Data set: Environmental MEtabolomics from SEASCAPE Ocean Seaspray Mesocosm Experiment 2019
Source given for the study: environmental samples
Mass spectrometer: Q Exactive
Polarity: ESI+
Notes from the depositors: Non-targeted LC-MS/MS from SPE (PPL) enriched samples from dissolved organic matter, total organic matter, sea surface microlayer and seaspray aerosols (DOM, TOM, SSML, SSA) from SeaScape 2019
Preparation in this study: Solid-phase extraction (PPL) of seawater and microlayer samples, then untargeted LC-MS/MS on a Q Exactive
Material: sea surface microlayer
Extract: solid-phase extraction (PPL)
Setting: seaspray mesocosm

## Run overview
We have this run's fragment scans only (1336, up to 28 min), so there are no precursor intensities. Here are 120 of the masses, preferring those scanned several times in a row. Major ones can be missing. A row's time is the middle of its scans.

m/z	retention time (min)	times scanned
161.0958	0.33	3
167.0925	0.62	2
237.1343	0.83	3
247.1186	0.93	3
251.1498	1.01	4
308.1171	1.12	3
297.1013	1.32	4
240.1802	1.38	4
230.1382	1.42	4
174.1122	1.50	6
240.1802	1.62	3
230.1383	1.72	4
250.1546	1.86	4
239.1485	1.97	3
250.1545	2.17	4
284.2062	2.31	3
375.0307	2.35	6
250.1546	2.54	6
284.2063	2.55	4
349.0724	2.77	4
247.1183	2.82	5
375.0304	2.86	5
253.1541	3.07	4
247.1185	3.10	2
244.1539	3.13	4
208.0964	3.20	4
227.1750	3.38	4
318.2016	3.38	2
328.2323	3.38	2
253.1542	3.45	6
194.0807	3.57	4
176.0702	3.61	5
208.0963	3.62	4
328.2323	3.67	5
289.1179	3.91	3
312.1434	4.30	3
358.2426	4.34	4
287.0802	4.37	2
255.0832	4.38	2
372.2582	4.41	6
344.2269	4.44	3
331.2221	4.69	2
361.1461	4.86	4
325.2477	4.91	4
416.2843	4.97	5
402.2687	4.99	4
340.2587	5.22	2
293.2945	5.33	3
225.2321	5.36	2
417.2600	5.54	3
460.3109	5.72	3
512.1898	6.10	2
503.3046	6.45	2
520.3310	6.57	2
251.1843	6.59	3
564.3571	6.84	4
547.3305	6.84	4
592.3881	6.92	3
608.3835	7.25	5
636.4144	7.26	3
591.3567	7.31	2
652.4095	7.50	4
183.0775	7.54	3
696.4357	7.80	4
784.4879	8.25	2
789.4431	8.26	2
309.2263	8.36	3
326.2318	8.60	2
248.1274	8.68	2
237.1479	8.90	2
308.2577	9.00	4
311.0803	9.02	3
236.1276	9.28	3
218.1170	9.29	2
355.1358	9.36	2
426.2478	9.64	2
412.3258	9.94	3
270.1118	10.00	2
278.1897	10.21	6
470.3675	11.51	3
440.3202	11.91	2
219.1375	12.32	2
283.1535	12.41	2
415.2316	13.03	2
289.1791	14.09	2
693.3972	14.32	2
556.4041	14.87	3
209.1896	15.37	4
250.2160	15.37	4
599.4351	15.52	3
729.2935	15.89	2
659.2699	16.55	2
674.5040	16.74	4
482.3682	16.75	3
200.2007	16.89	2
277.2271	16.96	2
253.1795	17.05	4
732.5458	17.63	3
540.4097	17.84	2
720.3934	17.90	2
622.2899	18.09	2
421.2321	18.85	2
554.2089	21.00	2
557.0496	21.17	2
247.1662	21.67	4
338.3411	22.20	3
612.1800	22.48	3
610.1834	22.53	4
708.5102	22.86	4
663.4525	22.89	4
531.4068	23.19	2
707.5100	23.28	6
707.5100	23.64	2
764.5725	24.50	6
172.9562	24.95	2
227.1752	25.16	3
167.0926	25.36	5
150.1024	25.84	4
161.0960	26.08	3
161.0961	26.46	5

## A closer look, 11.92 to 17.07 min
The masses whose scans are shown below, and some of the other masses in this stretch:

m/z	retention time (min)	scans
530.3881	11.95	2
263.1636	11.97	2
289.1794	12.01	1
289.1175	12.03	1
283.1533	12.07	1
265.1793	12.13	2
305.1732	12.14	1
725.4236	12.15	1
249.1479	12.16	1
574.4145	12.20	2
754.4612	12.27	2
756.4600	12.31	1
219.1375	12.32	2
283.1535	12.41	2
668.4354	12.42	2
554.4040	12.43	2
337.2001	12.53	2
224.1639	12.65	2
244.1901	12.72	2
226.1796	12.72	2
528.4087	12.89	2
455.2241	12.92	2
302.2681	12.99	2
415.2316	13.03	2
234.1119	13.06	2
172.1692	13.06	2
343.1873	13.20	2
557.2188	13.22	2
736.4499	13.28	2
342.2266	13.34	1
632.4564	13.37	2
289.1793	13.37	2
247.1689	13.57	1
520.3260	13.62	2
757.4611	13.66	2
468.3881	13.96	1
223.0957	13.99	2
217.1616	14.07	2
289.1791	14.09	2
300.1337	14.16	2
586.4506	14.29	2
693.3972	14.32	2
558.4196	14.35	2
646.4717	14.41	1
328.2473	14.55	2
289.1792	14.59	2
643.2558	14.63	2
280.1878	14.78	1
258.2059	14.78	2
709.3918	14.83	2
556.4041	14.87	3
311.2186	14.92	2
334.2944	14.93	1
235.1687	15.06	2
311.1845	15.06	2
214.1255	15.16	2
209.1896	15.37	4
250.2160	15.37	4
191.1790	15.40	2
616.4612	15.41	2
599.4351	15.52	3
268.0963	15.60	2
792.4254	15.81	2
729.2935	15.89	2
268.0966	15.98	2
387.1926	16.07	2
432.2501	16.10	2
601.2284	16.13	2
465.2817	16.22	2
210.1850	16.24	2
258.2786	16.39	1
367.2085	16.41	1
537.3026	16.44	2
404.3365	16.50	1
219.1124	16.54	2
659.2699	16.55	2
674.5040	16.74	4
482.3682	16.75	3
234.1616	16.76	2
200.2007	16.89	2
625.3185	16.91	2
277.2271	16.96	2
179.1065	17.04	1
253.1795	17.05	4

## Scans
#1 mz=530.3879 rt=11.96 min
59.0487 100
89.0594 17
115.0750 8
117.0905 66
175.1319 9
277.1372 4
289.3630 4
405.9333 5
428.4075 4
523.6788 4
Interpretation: Likely formula C25H52O10 ([M+NH4]+, ion C25H56NO10+).
Assigned peaks: 59.0487: C3H7O+; 89.0594: C4H9O2+; 115.0750: C6H11O2+; 117.0905: C6H13O2+; 175.1319: C9H19O3+

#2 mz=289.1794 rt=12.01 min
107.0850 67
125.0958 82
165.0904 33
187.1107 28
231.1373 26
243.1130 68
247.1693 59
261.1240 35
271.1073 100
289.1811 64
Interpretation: Composition C18H25O3+; not identified further.
Assigned peaks: 107.0850: C8H11+ (loss of C10H14O3); 125.0958: C8H13O+ (loss of C10H12O2); 165.0904: C10H13O2+ (loss of C8H12O); 187.1107: C13H15O+ (loss of C5H10O2); 231.1373: C15H19O2+ (loss of C3H6O); 247.1693: C16H23O2+ (loss of C2H2O); 289.1811: C18H25O3+ (precursor)

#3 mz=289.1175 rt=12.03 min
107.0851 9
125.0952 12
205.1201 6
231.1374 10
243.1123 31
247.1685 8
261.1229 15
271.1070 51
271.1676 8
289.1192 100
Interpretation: Mass differences fit H2O to 271.1070, CO to 261.1229, CH2O2 to 243.1123. Fragments with one fitting formula: 107.0851 C8H11+.

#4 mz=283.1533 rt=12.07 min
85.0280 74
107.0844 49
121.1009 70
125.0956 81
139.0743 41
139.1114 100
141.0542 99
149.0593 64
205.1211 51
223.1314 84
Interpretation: Likely formula C15H22O5 ([M+H]+, ion C15H23O5+).
Assigned peaks: 85.0280: C4H5O2+ (loss of C11H18O3); 107.0844: C8H11+ (loss of C7H12O5); 121.1009: C9H13+ (loss of C6H10O5); 125.0956: C8H13O+ (loss of C7H10O4); 139.0743: C8H11O2+ (loss of C7H12O3); 139.1114: C9H15O+ (loss of C6H8O4); 141.0542: C7H9O3+ (loss of C8H14O2); 149.0593: C9H9O2+ (loss of C6H14O3); 205.1211: C13H17O2+ (loss of C2H6O3); 223.1314: C13H19O3+ (loss of C2H4O2)

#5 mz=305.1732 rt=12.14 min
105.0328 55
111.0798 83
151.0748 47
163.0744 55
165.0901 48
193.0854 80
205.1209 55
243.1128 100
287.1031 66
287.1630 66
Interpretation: Tentative composition C18H25O4+. A better scan would help confirm this.
Assigned peaks: 105.0328: C7H5O+; 111.0798: C7H11O+ (loss of C11H14O3); 151.0748: C9H11O2+ (loss of C9H14O2); 163.0744: C10H11O2+ (loss of C8H14O2); 165.0901: C10H13O2+ (loss of C8H12O2); 193.0854: C11H13O3+ (loss of C7H12O); 205.1209: C13H17O2+ (loss of C5H8O2); 287.1630: C18H23O3+ (loss of H2O)

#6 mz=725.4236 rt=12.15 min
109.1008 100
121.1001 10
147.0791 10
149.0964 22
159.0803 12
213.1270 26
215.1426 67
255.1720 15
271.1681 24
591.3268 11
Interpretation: Tentative composition C42H61O10+.
Assigned peaks: 109.1008: C8H13+; 121.1001: C9H13+; 147.0791: C10H11O+; 149.0964: C10H13O+; 159.0803: C11H11O+; 213.1270: C15H17O+; 215.1426: C15H19O+; 271.1681: C18H23O2+

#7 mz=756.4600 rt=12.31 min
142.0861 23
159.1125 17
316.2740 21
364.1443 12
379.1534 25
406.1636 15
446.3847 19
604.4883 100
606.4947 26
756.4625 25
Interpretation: Fragments with one fitting formula: 159.1125 C7H15N2O2+, 142.0861 C7H12NO2+.

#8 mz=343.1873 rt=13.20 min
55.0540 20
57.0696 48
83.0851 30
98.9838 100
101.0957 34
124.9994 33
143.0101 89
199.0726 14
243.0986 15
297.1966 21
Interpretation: Likely formula C14H31O7P ([M+H]+, ion C14H32O7P+). Class: Organic phosphoric acids and derivatives.
Assigned peaks: 55.0540: C4H7+; 57.0696: C4H9+; 83.0851: C6H11+; 98.9838: H4O4P+; 101.0957: C6H13O+; 124.9994: C2H6O4P+; 143.0101: C2H8O5P+; 199.0726: C6H16O5P+ (loss of C8H16O2); 243.0986: C8H20O6P+ (loss of C6H12O)

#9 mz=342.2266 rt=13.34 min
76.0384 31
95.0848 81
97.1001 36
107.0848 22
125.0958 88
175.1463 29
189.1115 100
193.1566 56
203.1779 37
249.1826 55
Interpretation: Tentative composition C18H32NO5+.
Assigned peaks: 76.0384: C2H6NO2+; 95.0848: C7H11+; 97.1001: C7H13+; 107.0848: C8H11+; 125.0958: C8H13O+; 189.1115: C9H17O4+ (loss of C9H15NO); 203.1779: C15H23+ (loss of C3H9NO5)

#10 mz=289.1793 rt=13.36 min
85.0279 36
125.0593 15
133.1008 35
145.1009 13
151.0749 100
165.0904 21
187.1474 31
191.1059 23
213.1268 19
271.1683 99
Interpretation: Composition C18H25O3+; not identified further.
Assigned peaks: 85.0279: C4H5O2+; 125.0593: C7H9O2+ (loss of C11H16O); 133.1008: C10H13+ (loss of C8H12O3); 145.1009: C11H13+ (loss of C7H12O3); 151.0749: C9H11O2+ (loss of C9H14O); 165.0904: C10H13O2+ (loss of C8H12O); 187.1474: C14H19+ (loss of C4H6O3); 191.1059: C12H15O2+ (loss of C6H10O); 213.1268: C15H17O+ (loss of C3H8O2); 271.1683: C18H23O2+ (loss of H2O)

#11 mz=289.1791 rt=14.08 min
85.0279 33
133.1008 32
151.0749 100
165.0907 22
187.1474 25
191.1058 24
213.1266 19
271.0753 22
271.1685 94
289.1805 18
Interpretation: Composition C18H25O3+; not identified further.
Assigned peaks: 85.0279: C4H5O2+; 133.1008: C10H13+ (loss of C8H12O3); 151.0749: C9H11O2+ (loss of C9H14O); 165.0907: C10H13O2+ (loss of C8H12O); 187.1474: C14H19+ (loss of C4H6O3); 191.1058: C12H15O2+ (loss of C6H10O); 213.1266: C15H17O+ (loss of C3H8O2); 271.1685: C18H23O2+ (loss of H2O); 289.1805: C18H25O3+ (precursor)

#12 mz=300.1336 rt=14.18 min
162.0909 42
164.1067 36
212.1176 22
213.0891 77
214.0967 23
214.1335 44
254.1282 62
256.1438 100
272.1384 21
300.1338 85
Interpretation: Likely formula C16H17N3O3 ([M+H]+, ion C16H18N3O3+).
Assigned peaks: 162.0909: C10H12NO+ (loss of C6H6N2O2); 164.1067: C10H14NO+ (loss of C6H4N2O2); 212.1176: C13H14N3+ (loss of C3H4O3); 213.0891: C12H11N3O+•; 214.0967: C12H12N3O+ (loss of C4H6O2); 214.1335: C13H16N3+ (loss of C3H2O3); 254.1282: C15H16N3O+ (loss of CH2O2); 256.1438: C15H18N3O+ (loss of CO2); 272.1384: C15H18N3O2+ (loss of CO); 300.1338: C16H18N3O3+ (precursor)

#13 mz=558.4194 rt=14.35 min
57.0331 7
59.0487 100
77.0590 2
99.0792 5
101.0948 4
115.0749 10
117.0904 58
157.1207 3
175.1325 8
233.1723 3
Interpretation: C27H56O10, seen as [M+NH4]+; assigned to PPG (9), CC(O)COC(C)COC(C)COC(C)COC(C)COC(C)COC(C)COC(C)COC(C)CO. Class: Organooxygen compounds.
Assigned peaks: 57.0331: C3H5O+; 59.0487: C3H7O+; 99.0792: C6H11O+; 115.0749: C6H11O2+; 117.0904: C6H13O2+; 175.1325: C9H19O3+
Candidates for C27H56O10 [M+NH4]+, with the chance of each: PPG (9), CC(O)COC(C)COC(C)COC(C)COC(C)COC(C)COC(C)COC(C)COC(C)CO (0.97); something else (0.03)

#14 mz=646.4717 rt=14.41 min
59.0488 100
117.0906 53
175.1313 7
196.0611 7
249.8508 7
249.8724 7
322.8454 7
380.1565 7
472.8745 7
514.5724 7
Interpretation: Likely formula C31H64O12 ([M+NH4]+, ion C31H68NO12+). A better scan would help confirm this.
Assigned peaks: 59.0488: C3H7O+; 117.0906: C6H13O2+

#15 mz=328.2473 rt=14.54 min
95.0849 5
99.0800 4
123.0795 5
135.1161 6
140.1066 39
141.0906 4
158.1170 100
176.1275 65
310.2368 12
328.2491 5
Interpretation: Level 3: C18H33NO4 | [M+H]+ | CC(C)CC1NC(=O)CCCCCCCC(C)OC(=O)CC1O or isomer.
Assigned peaks: 123.0795: C8H11O+; 135.1161: C10H15+ (loss of C8H19NO4); 140.1066: C8H14NO+ (loss of C10H20O3); 158.1170: C8H16NO2+ (loss of C10H18O2); 176.1275: C8H18NO3+ (loss of C10H16O); 310.2368: C18H32NO3+ (loss of H2O); 328.2491: C18H34NO4+ (precursor)

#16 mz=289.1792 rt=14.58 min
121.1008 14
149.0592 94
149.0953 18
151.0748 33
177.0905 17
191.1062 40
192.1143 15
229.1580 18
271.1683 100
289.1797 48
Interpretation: Composition C18H25O3+; not identified further.
Assigned peaks: 121.1008: C9H13+ (loss of C9H12O3); 149.0592: C9H9O2+ (loss of C9H16O); 149.0953: C10H13O+ (loss of C8H12O2); 151.0748: C9H11O2+ (loss of C9H14O); 177.0905: C11H13O2+ (loss of C7H12O); 191.1062: C12H15O2+ (loss of C6H10O); 192.1143: C12H16O2+•; 229.1580: C16H21O+ (loss of C2H4O2); 271.1683: C18H23O2+ (loss of H2O); 289.1797: C18H25O3+ (precursor)

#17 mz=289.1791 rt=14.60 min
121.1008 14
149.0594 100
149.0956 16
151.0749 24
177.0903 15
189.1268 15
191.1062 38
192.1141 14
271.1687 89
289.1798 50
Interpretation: Composition C18H25O3+; not identified further.
Assigned peaks: 121.1008: C9H13+ (loss of C9H12O3); 149.0594: C9H9O2+ (loss of C9H16O); 149.0956: C10H13O+ (loss of C8H12O2); 151.0749: C9H11O2+ (loss of C9H14O); 177.0903: C11H13O2+ (loss of C7H12O); 189.1268: C13H17O+ (loss of C5H8O2); 191.1062: C12H15O2+ (loss of C6H10O); 192.1141: C12H16O2+•; 271.1687: C18H23O2+ (loss of H2O); 289.1798: C18H25O3+ (precursor)

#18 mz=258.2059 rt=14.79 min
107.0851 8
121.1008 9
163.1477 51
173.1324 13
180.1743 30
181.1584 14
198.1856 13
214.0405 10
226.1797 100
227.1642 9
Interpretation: Likely formula C14H27NO3 ([M+H]+, ion C14H28NO3+). Class: Fatty Acyls.
Assigned peaks: 107.0851: C8H11+; 121.1008: C9H13+; 163.1477: C12H19+; 173.1324: C13H17+; 180.1743: C12H22N+ (loss of C2H6O3); 181.1584: C12H21O+ (loss of C2H7NO2); 198.1856: C12H24NO+ (loss of C2H4O2); 226.1797: C13H24NO2+ (loss of CH4O); 227.1642: C13H23O3+ (loss of CH5N)
Candidates for C14H27NO3 [M+H]+, with the chance of each: COC(=O)CCCCCCCCCCCC(N)=O (in silico) (0.09); 14-amino-14-oxotetradecanoic acid, NC(=O)CCCCCCCCCCCCC(=O)O (in silico) (0.03); something else (0.88)

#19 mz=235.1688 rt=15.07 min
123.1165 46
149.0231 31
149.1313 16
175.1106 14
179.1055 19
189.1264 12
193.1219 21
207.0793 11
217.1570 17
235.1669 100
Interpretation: Composition C15H23O2+; not identified further.
Assigned peaks: 123.1165: C9H15+ (loss of C6H8O2); 149.1313: C11H17+ (loss of C4H6O2); 175.1106: C12H15O+ (loss of C3H8O); 179.1055: C11H15O2+ (loss of C4H8); 189.1264: C13H17O+ (loss of C2H6O); 193.1219: C12H17O2+ (loss of C3H6); 217.1570: C15H21O+ (loss of H2O); 235.1669: C15H23O2+ (precursor)

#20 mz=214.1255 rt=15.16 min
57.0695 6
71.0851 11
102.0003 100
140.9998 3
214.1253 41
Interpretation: C11H19NOS, seen as [M+H]+; assigned to Octhilinone, CCCCCCCCn1sccc1=O.
Assigned peaks: 57.0695: C4H9+ (*CCCC); 71.0851: C5H11+ (*CCCCC); 102.0003: C3H4NOS+ (loss of C8H16); 214.1253: C11H20NOS+ (precursor)
Candidates for C11H19NOS [M+H]+, with the chance of each: Octhilinone, CCCCCCCCn1sccc1=O (0.97); something else (0.03)

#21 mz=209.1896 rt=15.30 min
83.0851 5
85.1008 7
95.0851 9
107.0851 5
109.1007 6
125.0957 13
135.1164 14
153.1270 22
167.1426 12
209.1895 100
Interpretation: Composition C14H25O+; not identified further.
Assigned peaks: 83.0851: C6H11+ (loss of C8H14O); 85.1008: C6H13+ (loss of C8H12O); 95.0851: C7H11+ (loss of C7H14O); 107.0851: C8H11+ (loss of C6H14O); 109.1007: C8H13+ (loss of C6H12O); 125.0957: C8H13O+ (loss of C6H12); 135.1164: C10H15+ (loss of C4H10O); 153.1270: C10H17O+ (loss of C4H8); 167.1426: C11H19O+ (loss of C3H6); 209.1895: C14H25O+ (precursor)

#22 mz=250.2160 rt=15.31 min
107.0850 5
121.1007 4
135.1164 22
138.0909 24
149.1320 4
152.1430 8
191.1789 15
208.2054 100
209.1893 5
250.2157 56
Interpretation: Composition C16H28NO+; not identified further.
Assigned peaks: 107.0850: C8H11+ (loss of C8H17NO); 121.1007: C9H13+ (loss of C7H15NO); 135.1164: C10H15+ (loss of C6H13NO); 138.0909: C8H12NO+ (loss of C8H16); 149.1320: C11H17+ (loss of C5H11NO); 152.1430: C10H18N+ (loss of C6H10O); 191.1789: C14H23+ (loss of C2H5NO); 208.2054: C14H26N+ (loss of C2H2O); 209.1893: C14H25O+ (loss of C2H3N); 250.2157: C16H28NO+ (precursor)

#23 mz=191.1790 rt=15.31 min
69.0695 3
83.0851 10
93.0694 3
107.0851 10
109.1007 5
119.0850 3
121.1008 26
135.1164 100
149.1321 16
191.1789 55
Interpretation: Composition C14H23+; not identified further.
Assigned peaks: 83.0851: C6H11+ (loss of C8H12); 107.0851: C8H11+ (loss of C6H12); 109.1007: C8H13+ (loss of C6H10); 121.1008: C9H13+ (loss of C5H10); 135.1164: C10H15+ (loss of C4H8); 149.1321: C11H17+ (loss of C3H6); 191.1789: C14H23+ (precursor)

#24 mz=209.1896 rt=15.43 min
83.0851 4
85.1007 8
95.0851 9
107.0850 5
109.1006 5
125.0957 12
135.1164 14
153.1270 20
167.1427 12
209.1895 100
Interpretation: Composition C14H25O+; not identified further.
Assigned peaks: 83.0851: C6H11+ (loss of C8H14O); 85.1007: C6H13+ (loss of C8H12O); 95.0851: C7H11+ (loss of C7H14O); 107.0850: C8H11+ (loss of C6H14O); 109.1006: C8H13+ (loss of C6H12O); 125.0957: C8H13O+ (loss of C6H12); 135.1164: C10H15+ (loss of C4H10O); 153.1270: C10H17O+ (loss of C4H8); 167.1427: C11H19O+ (loss of C3H6); 209.1895: C14H25O+ (precursor)

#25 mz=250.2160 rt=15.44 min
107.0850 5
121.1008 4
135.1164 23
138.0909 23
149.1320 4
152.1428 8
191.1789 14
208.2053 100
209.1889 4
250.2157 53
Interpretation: Composition C16H28NO+; not identified further.
Assigned peaks: 107.0850: C8H11+ (loss of C8H17NO); 135.1164: C10H15+ (loss of C6H13NO); 138.0909: C8H12NO+ (loss of C8H16); 149.1320: C11H17+ (loss of C5H11NO); 152.1428: C10H18N+ (loss of C6H10O); 191.1789: C14H23+ (loss of C2H5NO); 208.2053: C14H26N+ (loss of C2H2O); 209.1889: C14H25O+ (loss of C2H3N); 250.2157: C16H28NO+ (precursor)

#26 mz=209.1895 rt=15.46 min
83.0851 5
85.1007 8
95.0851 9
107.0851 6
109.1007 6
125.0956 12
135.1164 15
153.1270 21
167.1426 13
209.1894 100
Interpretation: Composition C14H25O+; not identified further.
Assigned peaks: 83.0851: C6H11+ (loss of C8H14O); 85.1007: C6H13+ (loss of C8H12O); 95.0851: C7H11+ (loss of C7H14O); 107.0851: C8H11+ (loss of C6H14O); 109.1007: C8H13+ (loss of C6H12O); 125.0956: C8H13O+ (loss of C6H12); 135.1164: C10H15+ (loss of C4H10O); 153.1270: C10H17O+ (loss of C4H8); 167.1426: C11H19O+ (loss of C3H6); 209.1894: C14H25O+ (precursor)

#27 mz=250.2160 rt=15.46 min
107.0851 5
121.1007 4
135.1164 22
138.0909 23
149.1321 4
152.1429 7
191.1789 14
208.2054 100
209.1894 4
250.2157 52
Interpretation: Composition C16H28NO+; not identified further.
Assigned peaks: 107.0851: C8H11+ (loss of C8H17NO); 135.1164: C10H15+ (loss of C6H13NO); 138.0909: C8H12NO+ (loss of C8H16); 152.1429: C10H18N+ (loss of C6H10O); 191.1789: C14H23+ (loss of C2H5NO); 208.2054: C14H26N+ (loss of C2H2O); 209.1894: C14H25O+ (loss of C2H3N); 250.2157: C16H28NO+ (precursor)

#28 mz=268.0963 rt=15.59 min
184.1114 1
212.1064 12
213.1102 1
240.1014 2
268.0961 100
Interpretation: Composition C16H14NO3+; not identified further. Class: Coumarins and derivatives.
Assigned peaks: 184.1114: C13H14N+ (loss of C3O3); 212.1064: C14H14NO+ (loss of C2O2); 240.1014: C15H14NO2+ (loss of CO); 268.0961: C16H14NO3+ (precursor)

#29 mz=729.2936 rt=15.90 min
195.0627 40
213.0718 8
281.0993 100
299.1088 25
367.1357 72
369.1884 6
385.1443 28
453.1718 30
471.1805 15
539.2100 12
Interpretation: Likely formula C32H50O17 ([M+Na]+, ion C32H50NaO17+). Class: Carboxylic acids and derivatives.
Assigned peaks: 195.0627: C8H12NaO4+; 213.0718: C8H14NaO5+; 281.0993: C12H18NaO6+; 299.1088: C12H20NaO7+; 367.1357: C16H24NaO8+; 385.1443: C16H26NaO9+; 453.1718: C20H30NaO10+; 471.1805: C20H32NaO11+
Candidates for C32H50O17 [M+Na]+, with the chance of each: CC(O)CC(=O)OC(C)CC(=O)OC(C)CC(=O)OC(C)CC(=O)OC(C)CC(=O)OC(C)CC(=O)OC(C)CC(=O)OC(C)CC(=O)O (in silico) (0.23); something else (0.77)

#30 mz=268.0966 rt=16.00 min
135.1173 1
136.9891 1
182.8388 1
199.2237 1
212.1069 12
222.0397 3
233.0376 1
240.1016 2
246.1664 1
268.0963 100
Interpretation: Composition C16H14NO3+; not identified further. Class: Coumarins and derivatives.
Assigned peaks: 212.1069: C14H14NO+ (loss of C2O2); 240.1016: C15H14NO2+ (loss of CO); 268.0963: C16H14NO3+ (precursor)

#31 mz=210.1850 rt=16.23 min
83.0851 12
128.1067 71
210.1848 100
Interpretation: Composition C13H24NO+; not identified further.
Assigned peaks: 83.0851: C6H11+ (loss of C7H13NO); 128.1067: C7H14NO+ (loss of C6H10); 210.1848: C13H24NO+ (precursor)
Candidates for C13H23NO [M+H]+, with the chance of each: N,N-dicyclohexylformamide, O=CN(C1CCCCC1)C1CCCCC1 (0.22); N-cyclohexylcyclohexanecarboxamide, O=C(NC1CCCCC1)C1CCCCC1 (0.05); something else (0.73)

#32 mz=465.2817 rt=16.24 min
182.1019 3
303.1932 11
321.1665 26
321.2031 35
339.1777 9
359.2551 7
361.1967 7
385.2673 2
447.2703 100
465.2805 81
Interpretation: Likely formula C24H42O7 ([M+Na]+, ion C24H42NaO7+).
Assigned peaks: 303.1932: C17H28NaO3+ (loss of C7H14O4); 321.1665: C16H26NaO5+ (loss of C8H16O2); 321.2031: C17H30NaO4+ (loss of C7H12O3); 359.2551: C21H36NaO3+ (loss of C3H6O4); 361.1967: C19H30NaO5+ (loss of C5H12O2); 447.2703: C24H40NaO6+ (loss of H2O); 465.2805: C24H42NaO7+ (precursor)

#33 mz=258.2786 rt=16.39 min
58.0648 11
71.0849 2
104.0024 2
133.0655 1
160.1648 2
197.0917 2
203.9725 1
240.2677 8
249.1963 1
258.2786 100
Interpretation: Composition C16H36NO+; not identified further.
Assigned peaks: 58.0648: C3H8N+; 71.0849: C5H11+ (loss of C11H25NO); 240.2677: C16H34N+ (loss of H2O); 258.2786: C16H36NO+ (precursor)
Candidates for C16H35NO [M+H]+, with the chance of each: 1-(dimethylamino)tetradecan-3-ol, CCCCCCCCCCCC(O)CCN(C)C (0.10); 14-(dimethylamino)tetradecan-1-ol, CN(C)CCCCCCCCCCCCCCO (0.05); something else (0.85)

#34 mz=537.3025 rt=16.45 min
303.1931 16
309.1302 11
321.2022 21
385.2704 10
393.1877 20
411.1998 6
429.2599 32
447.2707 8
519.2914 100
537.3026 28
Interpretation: Likely formula C27H46O9 ([M+Na]+, ion C27H46NaO9+).
Assigned peaks: 309.1302: C14H22NaO6+; 321.2022: C17H30NaO4+; 385.2704: C23H38NaO3+ (loss of C4H8O6); 393.1877: C19H30NaO7+ (loss of C8H16O2); 429.2599: C24H38NaO5+ (loss of C3H8O4); 519.2914: C27H44NaO8+ (loss of H2O); 537.3026: C27H46NaO9+ (precursor)

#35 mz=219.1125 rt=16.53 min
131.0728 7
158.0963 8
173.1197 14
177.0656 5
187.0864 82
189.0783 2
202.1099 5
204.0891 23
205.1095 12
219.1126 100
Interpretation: Likely formula C12H14N2O2 ([M+H]+, ion C12H15N2O2+).
Assigned peaks: 158.0963: C11H12N+ (loss of CH3NO2); 177.0656: C9H9N2O2+ (loss of C3H6); 187.0864: C11H11N2O+ (loss of CH4O); 204.0891: C11H12N2O2+•; 219.1126: C12H15N2O2+ (precursor)
Candidates for C12H14N2O2 [M+H]+, with the chance of each: 2,2,4-trimethyl-6-nitro-1H-quinoline, CC1=CC(C)(C)Nc2ccc([N+](=O)[O-])cc21 (0.31); 2,2,4-trimethyl-7-nitro-1H-quinoline, CC1=CC(C)(C)Nc2cc([N+](=O)[O-])ccc21 (0.21); 1,3,3-trimethyl-2-methylidene-5-nitroindole, C=C1N(C)c2ccc([N+](=O)[O-])cc2C1(C)C (0.06); something else (0.42)

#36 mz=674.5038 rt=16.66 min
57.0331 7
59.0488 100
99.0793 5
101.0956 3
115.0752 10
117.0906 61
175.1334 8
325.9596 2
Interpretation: C33H68O12, seen as [M+NH4]+; assigned to PPG (11), CC(O)COC(C)COC(C)COC(C)COC(C)COC(C)COC(C)COC(C)COC(C)COC(C)COC(C)CO. Class: Organooxygen compounds.
Assigned peaks: 57.0331: C3H5O+; 59.0488: C3H7O+; 99.0793: C6H11O+; 115.0752: C6H11O2+; 117.0906: C6H13O2+
Candidates for C33H68O12 [M+NH4]+, with the chance of each: PPG (11), CC(O)COC(C)COC(C)COC(C)COC(C)COC(C)COC(C)COC(C)COC(C)COC(C)COC(C)CO (0.93); something else (0.07)

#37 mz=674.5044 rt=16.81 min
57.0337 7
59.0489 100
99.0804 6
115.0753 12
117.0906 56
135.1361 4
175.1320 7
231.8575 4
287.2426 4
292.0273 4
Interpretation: C33H68O12, seen as [M+NH4]+; assigned to PPG (11), CC(O)COC(C)COC(C)COC(C)COC(C)COC(C)COC(C)COC(C)COC(C)COC(C)COC(C)CO. Class: Organooxygen compounds.
Assigned peaks: 57.0337: C3H5O+; 59.0489: C3H7O+; 99.0804: C6H11O+; 115.0753: C6H11O2+; 117.0906: C6H13O2+; 175.1320: C9H19O3+
Candidates for C33H68O12 [M+NH4]+, with the chance of each: PPG (11), CC(O)COC(C)COC(C)COC(C)COC(C)COC(C)COC(C)COC(C)COC(C)COC(C)COC(C)CO (0.92); something else (0.08)

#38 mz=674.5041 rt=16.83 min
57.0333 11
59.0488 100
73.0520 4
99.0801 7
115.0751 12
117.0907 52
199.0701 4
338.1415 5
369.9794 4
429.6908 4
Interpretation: C33H68O12, seen as [M+NH4]+; assigned to PPG (11), CC(O)COC(C)COC(C)COC(C)COC(C)COC(C)COC(C)COC(C)COC(C)COC(C)COC(C)CO. Class: Organooxygen compounds.
Assigned peaks: 57.0333: C3H5O+; 59.0488: C3H7O+; 99.0801: C6H11O+; 115.0751: C6H11O2+; 117.0907: C6H13O2+
Candidates for C33H68O12 [M+NH4]+, with the chance of each: PPG (11), CC(O)COC(C)COC(C)COC(C)COC(C)COC(C)COC(C)COC(C)COC(C)COC(C)COC(C)CO (0.91); something else (0.09)

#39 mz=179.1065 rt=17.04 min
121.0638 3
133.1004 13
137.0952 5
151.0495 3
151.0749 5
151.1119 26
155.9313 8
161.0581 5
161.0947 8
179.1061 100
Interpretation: Likely formula C11H14O2 ([M+H]+, ion C11H15O2+).
Assigned peaks: 121.0638: C8H9O+ (loss of C3H6O); 133.1004: C10H13+ (loss of CH2O2); 137.0952: C9H13O+ (loss of C2H2O); 151.0749: C9H11O2+ (loss of C2H4); 151.1119: C10H15O+ (loss of CO); 161.0947: C11H13O+ (loss of H2O); 179.1061: C11H15O2+ (precursor)
Candidates, with the chance of each: 1-methyl-7-oxo-2,3,3a,4,5,6-hexahydroindene-4-carbaldehyde, CC1=C2C(=O)CCC(C=O)C2CC1 as [M+H]+ (0.20); Loliolide, CC1(C)CC(O)CC2(C)OC(=O)C=C12 as [M+H-H2O]+ (0.09); 5,7,7-trimethyltricyclo[3.2.1.01,3]octane-2,6-dione, CC12CC3C(=O)C3(C1)C(C)(C)C2=O as [M+H]+ (0.06); 7a-methyl-5-oxo-2,3,6,7-tetrahydro-1H-indene-1-carbaldehyde, CC12CCC(=O)C=C1CCC2C=O as [M+H]+ (0.04); something else (0.61)

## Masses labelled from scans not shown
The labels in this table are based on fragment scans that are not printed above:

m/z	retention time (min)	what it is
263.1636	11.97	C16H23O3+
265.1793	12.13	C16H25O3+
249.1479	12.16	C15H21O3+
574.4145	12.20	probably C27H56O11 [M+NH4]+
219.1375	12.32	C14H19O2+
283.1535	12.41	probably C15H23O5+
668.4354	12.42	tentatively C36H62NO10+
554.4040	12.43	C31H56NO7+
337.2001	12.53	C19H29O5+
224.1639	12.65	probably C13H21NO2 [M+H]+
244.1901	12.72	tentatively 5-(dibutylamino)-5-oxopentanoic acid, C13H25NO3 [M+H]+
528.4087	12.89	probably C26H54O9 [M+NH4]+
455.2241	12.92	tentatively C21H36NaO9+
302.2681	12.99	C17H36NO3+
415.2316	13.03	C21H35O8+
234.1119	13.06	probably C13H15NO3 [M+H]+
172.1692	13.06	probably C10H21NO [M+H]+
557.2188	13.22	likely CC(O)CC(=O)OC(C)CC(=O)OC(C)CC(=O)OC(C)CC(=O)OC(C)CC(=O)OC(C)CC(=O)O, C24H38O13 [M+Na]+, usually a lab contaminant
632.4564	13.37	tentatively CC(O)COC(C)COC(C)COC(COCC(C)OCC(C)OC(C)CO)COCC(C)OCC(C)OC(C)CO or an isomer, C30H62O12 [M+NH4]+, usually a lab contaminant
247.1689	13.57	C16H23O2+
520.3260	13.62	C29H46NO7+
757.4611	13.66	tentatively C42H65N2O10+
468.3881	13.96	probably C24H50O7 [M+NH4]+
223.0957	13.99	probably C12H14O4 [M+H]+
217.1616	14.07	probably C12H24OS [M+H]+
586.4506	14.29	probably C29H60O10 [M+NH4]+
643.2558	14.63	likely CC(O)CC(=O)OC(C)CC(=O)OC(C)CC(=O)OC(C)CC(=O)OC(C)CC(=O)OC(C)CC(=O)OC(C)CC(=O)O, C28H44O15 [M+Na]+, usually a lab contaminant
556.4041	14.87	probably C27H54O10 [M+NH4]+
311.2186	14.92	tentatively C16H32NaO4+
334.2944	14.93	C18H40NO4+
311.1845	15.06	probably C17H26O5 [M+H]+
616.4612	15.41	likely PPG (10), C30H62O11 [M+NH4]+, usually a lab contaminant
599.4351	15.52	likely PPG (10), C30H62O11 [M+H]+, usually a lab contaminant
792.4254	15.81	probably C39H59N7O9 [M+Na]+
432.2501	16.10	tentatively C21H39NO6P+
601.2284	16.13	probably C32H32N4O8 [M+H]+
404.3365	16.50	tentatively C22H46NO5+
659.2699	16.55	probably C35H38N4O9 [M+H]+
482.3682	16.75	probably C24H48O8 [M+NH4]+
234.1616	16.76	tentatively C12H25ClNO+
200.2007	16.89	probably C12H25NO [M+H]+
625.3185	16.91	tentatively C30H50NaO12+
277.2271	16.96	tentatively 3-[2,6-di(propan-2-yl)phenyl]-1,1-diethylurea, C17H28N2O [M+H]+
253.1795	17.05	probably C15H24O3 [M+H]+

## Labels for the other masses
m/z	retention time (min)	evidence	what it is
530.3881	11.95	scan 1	probably C25H52O10 [M+NH4]+
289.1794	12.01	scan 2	C18H25O3+
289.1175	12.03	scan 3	unknown
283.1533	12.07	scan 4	probably C15H22O5 [M+H]+
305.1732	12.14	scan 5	tentatively C18H25O4+
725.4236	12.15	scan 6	tentatively C42H61O10+
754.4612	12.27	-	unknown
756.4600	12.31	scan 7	unknown
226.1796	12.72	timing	probably [M+H-H2O]+ of the molecule that gives 244.1901 (tentatively 5-(dibutylamino)-5-oxopentanoic acid)
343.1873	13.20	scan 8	probably C14H31O7P [M+H]+
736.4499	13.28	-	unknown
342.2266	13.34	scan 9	tentatively C18H32NO5+
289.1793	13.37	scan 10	C18H25O3+
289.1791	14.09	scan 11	C18H25O3+
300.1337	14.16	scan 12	probably C16H17N3O3 [M+H]+
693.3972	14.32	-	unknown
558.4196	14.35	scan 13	PPG (9), C27H56O10 [M+NH4]+, usually a lab contaminant
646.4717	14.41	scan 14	probably C31H64O12 [M+NH4]+
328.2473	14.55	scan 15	tentatively CC(C)CC1NC(=O)CCCCCCCC(C)OC(=O)CC1O or an isomer, C18H33NO4 [M+H]+
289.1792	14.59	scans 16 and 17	C18H25O3+
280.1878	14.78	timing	probably [M+Na]+ of the molecule that gives 258.2059 (C14H27NO3)
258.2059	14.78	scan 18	probably C14H27NO3 [M+H]+
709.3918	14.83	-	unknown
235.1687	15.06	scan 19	C15H23O2+
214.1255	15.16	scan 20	Octhilinone, C11H19NOS [M+H]+, usually a lab contaminant
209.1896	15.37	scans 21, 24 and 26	C14H25O+
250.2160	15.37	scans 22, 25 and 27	C16H28NO+
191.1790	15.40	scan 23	C14H23+
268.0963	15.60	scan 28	C16H14NO3+
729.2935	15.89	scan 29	probably C32H50O17 [M+Na]+
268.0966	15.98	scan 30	C16H14NO3+
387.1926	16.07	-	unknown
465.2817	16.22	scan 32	probably C24H42O7 [M+Na]+
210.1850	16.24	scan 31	C13H24NO+
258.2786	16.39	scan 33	C16H36NO+
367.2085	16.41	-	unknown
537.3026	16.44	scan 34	probably C27H46O9 [M+Na]+
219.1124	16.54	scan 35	probably C12H14N2O2 [M+H]+
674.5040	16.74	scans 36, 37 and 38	PPG (11), C33H68O12 [M+NH4]+, usually a lab contaminant
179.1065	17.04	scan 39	probably C11H14O2 [M+H]+

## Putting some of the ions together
- At 12.72 min, 2 masses probably come from one molecule, tentatively 5-(dibutylamino)-5-oxopentanoic acid (C13H25NO3): 244.1901 [M+H]+ and 226.1796 [M+H-H2O]+.
- At 14.78 min, 2 masses probably come from one molecule, C14H27NO3: 258.2059 [M+H]+ and 280.1878 [M+Na]+.